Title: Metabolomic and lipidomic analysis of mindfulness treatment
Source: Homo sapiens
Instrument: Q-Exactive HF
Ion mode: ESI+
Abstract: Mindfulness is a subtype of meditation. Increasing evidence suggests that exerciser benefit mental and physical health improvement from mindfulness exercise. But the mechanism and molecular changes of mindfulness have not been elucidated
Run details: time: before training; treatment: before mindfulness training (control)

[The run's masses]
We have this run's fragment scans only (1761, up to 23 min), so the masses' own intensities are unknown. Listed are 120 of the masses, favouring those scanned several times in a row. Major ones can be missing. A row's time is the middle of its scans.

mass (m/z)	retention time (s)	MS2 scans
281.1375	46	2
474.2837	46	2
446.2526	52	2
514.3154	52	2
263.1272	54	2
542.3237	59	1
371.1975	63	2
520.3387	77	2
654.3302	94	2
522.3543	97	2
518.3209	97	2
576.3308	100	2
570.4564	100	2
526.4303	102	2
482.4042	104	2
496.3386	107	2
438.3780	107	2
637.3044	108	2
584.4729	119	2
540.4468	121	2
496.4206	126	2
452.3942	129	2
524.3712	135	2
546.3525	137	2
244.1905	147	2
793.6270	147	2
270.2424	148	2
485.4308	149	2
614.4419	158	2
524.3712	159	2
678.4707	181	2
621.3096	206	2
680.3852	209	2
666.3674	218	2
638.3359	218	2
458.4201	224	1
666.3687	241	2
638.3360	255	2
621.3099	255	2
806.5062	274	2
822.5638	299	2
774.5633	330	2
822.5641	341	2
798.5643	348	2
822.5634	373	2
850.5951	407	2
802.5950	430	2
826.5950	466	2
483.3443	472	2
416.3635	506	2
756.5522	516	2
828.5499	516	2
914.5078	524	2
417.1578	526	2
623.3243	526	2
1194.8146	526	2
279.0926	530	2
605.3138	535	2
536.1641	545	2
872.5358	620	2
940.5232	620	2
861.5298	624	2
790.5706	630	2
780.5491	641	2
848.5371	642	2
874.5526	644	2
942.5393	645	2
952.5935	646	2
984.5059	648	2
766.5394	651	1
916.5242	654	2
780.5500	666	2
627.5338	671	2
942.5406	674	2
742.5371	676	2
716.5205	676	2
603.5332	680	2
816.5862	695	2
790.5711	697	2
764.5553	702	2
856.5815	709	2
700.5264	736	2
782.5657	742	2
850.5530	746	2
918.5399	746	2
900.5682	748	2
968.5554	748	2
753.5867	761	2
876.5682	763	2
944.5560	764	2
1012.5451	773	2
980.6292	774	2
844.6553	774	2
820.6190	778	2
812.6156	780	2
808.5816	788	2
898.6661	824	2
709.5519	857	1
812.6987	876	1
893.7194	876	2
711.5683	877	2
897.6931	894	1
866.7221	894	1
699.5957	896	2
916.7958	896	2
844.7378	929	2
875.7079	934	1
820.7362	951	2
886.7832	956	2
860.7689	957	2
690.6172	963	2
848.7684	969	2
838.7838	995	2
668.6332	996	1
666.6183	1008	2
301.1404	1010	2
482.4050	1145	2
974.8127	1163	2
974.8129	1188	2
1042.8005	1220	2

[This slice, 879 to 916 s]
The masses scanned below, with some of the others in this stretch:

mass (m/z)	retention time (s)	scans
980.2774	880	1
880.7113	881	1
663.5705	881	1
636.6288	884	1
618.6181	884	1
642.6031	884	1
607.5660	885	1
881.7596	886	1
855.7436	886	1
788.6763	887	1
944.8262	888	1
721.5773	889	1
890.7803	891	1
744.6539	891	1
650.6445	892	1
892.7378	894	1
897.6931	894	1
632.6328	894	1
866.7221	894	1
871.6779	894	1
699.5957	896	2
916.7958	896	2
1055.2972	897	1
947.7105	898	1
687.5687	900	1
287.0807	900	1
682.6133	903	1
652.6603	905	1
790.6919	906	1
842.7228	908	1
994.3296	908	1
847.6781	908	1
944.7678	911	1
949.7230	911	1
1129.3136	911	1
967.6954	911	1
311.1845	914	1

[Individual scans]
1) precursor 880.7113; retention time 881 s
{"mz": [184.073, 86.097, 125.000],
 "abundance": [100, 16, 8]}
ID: [M+H]+ of PC O-44:4, C52H98NO7P (rule-based lipid annotation).

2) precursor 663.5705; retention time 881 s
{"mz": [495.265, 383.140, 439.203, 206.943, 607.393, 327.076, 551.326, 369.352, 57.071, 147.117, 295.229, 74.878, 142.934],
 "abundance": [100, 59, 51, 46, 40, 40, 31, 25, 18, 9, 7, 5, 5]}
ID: The ion is C45H75O3+. This scan alone may not settle the call. Much of the strong signal is not assigned to this ion.

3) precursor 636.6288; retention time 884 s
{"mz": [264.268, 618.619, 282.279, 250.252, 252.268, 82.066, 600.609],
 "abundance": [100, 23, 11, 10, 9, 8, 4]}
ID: Fragments are those of a ceramide. Mass fits Cer 18:1;O2/23:0, C41H81NO3, as [M+H]+.

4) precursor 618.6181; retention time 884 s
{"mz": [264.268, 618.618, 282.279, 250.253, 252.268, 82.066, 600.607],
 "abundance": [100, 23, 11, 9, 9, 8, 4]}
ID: Appears at about the same time as scan 3, and together they fit one molecule, C41H81NO3, as [M+H]+ there and [M+H-H2O]+ here. The ion is then C41H80NO2+.

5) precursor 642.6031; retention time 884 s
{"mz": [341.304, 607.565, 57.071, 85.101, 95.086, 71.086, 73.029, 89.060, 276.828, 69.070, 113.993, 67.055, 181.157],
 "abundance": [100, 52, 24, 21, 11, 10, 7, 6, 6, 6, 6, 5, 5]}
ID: The fragments point to diacylglycerol: DG 18:0_18:0, C39H76O5, [M+NH4]+.

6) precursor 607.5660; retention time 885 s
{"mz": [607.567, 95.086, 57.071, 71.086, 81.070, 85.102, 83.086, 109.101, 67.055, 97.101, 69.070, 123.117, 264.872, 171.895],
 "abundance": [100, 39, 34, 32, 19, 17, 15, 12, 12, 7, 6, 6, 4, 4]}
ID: Elutes with scan 5, and together they fit one molecule, C39H76O5, as [M+NH4]+ there and [M+H-H2O]+ here. So this ion is probably C39H75O4+.

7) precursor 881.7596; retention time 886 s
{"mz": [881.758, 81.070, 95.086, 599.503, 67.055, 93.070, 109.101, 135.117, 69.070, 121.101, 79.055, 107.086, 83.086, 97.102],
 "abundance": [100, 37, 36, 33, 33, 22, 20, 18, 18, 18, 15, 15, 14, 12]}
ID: Tentative composition C57H101O6+. This ion alone may not settle the call. (p = 0.73)

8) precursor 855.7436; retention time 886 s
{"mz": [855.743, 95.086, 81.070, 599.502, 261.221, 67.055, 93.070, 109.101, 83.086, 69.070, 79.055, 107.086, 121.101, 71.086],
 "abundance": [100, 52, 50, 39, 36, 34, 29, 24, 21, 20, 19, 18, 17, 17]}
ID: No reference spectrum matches. Formula: undetermined. Low-mass fragments fit 109.101 C8H13+, 95.086 C7H11+, 93.070 C7H9+, 81.070 C6H9+, 67.055 C5H7+.

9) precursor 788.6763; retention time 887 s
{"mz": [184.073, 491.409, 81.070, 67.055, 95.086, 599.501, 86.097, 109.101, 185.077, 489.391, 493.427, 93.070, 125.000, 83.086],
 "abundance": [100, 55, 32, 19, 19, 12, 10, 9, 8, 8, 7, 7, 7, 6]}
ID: The ion is best explained as C49H90NO6+.

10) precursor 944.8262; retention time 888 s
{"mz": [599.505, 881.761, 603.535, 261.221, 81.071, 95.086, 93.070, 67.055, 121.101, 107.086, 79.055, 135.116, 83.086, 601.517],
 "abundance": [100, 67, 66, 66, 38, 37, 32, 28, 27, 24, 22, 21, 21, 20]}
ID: Likely formula C59H106O7 ([M+NH4]+, ion C59H110NO7+). (p = 0.87) Class: Glycerolipids.

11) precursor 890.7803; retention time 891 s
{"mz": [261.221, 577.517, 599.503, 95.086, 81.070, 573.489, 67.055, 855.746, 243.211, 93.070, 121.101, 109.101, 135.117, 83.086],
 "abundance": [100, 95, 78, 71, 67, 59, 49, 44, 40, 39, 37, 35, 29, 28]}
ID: Tentative composition C55H104NO7+.

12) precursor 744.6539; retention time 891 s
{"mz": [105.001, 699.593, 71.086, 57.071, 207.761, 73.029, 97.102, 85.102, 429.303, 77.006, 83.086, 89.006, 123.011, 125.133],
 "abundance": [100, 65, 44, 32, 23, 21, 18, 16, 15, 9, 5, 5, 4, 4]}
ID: Likely formula C44H86O5S ([M+NH4]+, ion C44H90NO5S+). (p = 0.74)

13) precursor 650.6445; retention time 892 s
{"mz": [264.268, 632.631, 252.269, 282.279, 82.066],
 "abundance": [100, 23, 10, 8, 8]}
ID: The fragments point to ceramide: Cer 18:1;O2/24:0, C42H83NO3, [M+H]+.

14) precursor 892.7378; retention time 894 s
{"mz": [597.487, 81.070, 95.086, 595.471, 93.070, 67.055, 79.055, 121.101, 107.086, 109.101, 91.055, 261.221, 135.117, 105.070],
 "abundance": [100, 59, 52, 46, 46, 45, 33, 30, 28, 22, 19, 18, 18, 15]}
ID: Lipid: TG 54:8 (C57H94O6, [M+NH4]+). Only the total of carbons and double bonds is known.

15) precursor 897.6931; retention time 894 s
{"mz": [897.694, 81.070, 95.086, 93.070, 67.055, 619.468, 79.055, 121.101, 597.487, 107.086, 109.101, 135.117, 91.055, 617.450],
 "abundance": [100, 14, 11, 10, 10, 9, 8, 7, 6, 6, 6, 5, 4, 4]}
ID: Elutes with scan 14, and the two masses fit one molecule, C57H94O6, as [M+NH4]+ there and [M+Na]+ here. That would make the ion C57H94NaO6+.

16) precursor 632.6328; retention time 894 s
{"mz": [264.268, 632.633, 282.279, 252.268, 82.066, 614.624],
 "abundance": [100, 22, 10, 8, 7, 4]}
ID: Elutes with scan 13, and together they fit one molecule, C42H83NO3, as [M+H]+ there and [M+H-H2O]+ here. So this ion is probably C42H82NO2+.

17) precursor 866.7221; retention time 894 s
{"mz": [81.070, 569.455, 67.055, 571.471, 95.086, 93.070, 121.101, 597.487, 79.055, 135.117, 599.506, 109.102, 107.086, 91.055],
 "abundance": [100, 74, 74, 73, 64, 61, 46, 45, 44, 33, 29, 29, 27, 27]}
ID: triacylglycerol; TG 52:7; C55H92O6; [M+NH4]+.

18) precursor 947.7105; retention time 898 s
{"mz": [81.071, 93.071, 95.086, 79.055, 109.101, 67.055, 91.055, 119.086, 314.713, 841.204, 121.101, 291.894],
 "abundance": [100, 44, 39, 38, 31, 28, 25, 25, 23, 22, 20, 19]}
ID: Tentative composition C61H96NaO6+. (p = 0.54)

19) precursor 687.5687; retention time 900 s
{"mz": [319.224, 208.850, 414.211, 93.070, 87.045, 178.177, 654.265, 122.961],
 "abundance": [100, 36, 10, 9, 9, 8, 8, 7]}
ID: Tentative composition C45H76NaO3+. This scan alone may not settle the call.

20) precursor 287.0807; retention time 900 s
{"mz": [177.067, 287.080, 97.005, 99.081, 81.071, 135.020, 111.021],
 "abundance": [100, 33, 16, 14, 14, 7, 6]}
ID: Tentatively CCC1(COP(C)(=O)OC)COP(C)(=O)OC1 or a related isomer (C9H20O6P2, [M+H]+). (p = 0.53).
Chance of each structure for C9H20O6P2 [M+H]+:
46% CCC1(COP(C)(=O)OC)COP(C)(=O)OC1
54% other

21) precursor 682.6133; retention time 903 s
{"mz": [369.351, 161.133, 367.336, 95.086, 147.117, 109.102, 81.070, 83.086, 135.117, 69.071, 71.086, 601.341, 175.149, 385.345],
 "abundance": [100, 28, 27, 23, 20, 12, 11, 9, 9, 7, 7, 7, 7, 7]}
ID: Likely the lipid CE 18:2;O (C45H76O3, [M+NH4]+). (p = 0.81)

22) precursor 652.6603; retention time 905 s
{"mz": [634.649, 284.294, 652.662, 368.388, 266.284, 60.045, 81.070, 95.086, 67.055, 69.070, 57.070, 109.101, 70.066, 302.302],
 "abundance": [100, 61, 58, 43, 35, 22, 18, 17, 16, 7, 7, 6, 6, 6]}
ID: Likely the lipid Cer 42:0;O2 (C42H85NO3, [M+H]+). (p = 0.72)

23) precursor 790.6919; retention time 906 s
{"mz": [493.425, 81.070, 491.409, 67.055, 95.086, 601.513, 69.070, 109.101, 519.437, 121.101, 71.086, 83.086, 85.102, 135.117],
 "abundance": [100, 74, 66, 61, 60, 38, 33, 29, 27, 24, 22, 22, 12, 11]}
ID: Likely formula C49H88O6 ([M+NH4]+, ion C49H92NO6+). (p = 0.95) Class: Glycerolipids.

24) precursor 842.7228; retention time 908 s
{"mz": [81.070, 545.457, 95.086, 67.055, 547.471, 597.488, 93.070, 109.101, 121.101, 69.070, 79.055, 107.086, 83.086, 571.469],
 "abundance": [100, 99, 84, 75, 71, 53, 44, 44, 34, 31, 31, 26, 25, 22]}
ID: Lipid: TG 50:5 (C53H92O6, [M+NH4]+). Sum composition; the individual chains are not resolved.

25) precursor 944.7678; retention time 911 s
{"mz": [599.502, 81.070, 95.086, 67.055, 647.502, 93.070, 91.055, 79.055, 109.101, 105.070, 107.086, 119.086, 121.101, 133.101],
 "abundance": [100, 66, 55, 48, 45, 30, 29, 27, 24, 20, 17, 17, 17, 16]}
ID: Level 3: TG 58:10 | C61H98O6 | [M+NH4]+.

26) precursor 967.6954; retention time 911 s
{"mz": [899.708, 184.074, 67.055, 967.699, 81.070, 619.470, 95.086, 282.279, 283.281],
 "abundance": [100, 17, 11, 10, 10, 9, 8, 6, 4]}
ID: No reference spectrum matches. Formula: undetermined. Low-mass fragments fit 95.086 C7H11+, 81.070 C6H9+, 67.055 C5H7+.

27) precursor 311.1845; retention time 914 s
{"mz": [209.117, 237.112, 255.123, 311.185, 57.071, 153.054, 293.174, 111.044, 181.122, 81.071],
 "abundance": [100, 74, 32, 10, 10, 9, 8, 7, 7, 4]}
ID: Likely formula C17H26O5 ([M+H]+, ion C17H27O5+). (p = 0.88)

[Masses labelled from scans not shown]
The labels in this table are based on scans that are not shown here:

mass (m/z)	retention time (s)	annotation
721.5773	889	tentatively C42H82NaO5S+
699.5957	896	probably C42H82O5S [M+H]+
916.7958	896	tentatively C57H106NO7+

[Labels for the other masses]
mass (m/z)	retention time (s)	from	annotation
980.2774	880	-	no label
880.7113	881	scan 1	PC O-44:4, C52H98NO7P [M+H]+
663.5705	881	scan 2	probably C45H75O3+ (the spectrum may be mixed)
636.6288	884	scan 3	Cer 18:1;O2/23:0, C41H81NO3 [M+H]+
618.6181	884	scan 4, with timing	probably [M+H-H2O]+ of the molecule that gives 636.6288 (Cer 18:1;O2/23:0)
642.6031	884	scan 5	DG 18:0_18:0, C39H76O5 [M+NH4]+
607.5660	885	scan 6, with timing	probably [M+H-H2O]+ of the molecule that gives 642.6031 (DG 18:0_18:0)
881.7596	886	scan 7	tentatively C57H101O6+
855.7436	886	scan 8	no label
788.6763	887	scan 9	C49H90NO6+
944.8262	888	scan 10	probably C59H106O7 [M+NH4]+
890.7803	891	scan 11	tentatively C55H104NO7+
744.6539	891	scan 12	probably C44H86O5S [M+NH4]+
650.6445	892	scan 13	Cer 18:1;O2/24:0, C42H83NO3 [M+H]+
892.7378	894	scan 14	TG 54:8, C57H94O6 [M+NH4]+
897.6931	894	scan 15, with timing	probably [M+Na]+ of the molecule that gives 892.7378 (TG 54:8)
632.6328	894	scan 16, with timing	probably [M+H-H2O]+ of the molecule that gives 650.6445 (Cer 18:1;O2/24:0)
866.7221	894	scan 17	TG 52:7, C55H92O6 [M+NH4]+
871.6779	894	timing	probably [M+Na]+ of the molecule that gives 866.7221 (TG 52:7)
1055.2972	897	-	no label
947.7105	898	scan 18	tentatively C61H96NaO6+
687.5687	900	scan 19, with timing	probably [M+Na]+ of the molecule that gives 682.6133 (likely CE 18:2;O)
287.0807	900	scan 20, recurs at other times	tentatively CCC1(COP(C)(=O)OC)COP(C)(=O)OC1 or an isomer, C9H20O6P2 [M+H]+, usually a lab contaminant (perhaps background, or a peak's tail)
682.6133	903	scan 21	likely CE 18:2;O, C45H76O3 [M+NH4]+
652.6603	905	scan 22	likely Cer 42:0;O2, C42H85NO3 [M+H]+
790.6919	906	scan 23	probably C49H88O6 [M+NH4]+
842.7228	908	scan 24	TG 50:5, C53H92O6 [M+NH4]+
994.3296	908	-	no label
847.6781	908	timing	probably [M+Na]+ of the molecule that gives 842.7228 (TG 50:5)
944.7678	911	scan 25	TG 58:10, C61H98O6 [M+NH4]+
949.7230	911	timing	probably [M+Na]+ of the molecule that gives 944.7678 (TG 58:10)
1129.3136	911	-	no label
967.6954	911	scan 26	no label
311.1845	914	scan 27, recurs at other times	probably C17H26O5 [M+H]+ (perhaps background, or a peak's tail)

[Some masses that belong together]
- At 884 s, 2 masses probably come from one molecule, Cer 18:1;O2/23:0 (C41H81NO3): 636.6288 [M+H]+ and 618.6181 [M+H-H2O]+.
- At 884 s, 2 masses probably come from one molecule, DG 18:0_18:0 (C39H76O5): 642.6031 [M+NH4]+ and 607.5660 [M+H-H2O]+.
- At 892 s, 2 masses probably come from one molecule, Cer 18:1;O2/24:0 (C42H83NO3): 650.6445 [M+H]+ and 632.6328 [M+H-H2O]+.
- At 894 s, 2 masses probably come from one molecule, TG 54:8 (C57H94O6): 892.7378 [M+NH4]+ and 897.6931 [M+Na]+.
- At 894 s, 2 masses probably come from one molecule, TG 52:7 (C55H92O6): 866.7221 [M+NH4]+ and 871.6779 [M+Na]+.
- At 903 s, 2 masses probably come from one molecule, likely CE 18:2;O (C45H76O3): 682.6133 [M+NH4]+ and 687.5687 [M+Na]+.
- At 908 s, 2 masses probably come from one molecule, TG 50:5 (C53H92O6): 842.7228 [M+NH4]+ and 847.6781 [M+Na]+.
- At 911 s, 2 masses probably come from one molecule, TG 58:10 (C61H98O6): 944.7678 [M+NH4]+ and 949.7230 [M+Na]+.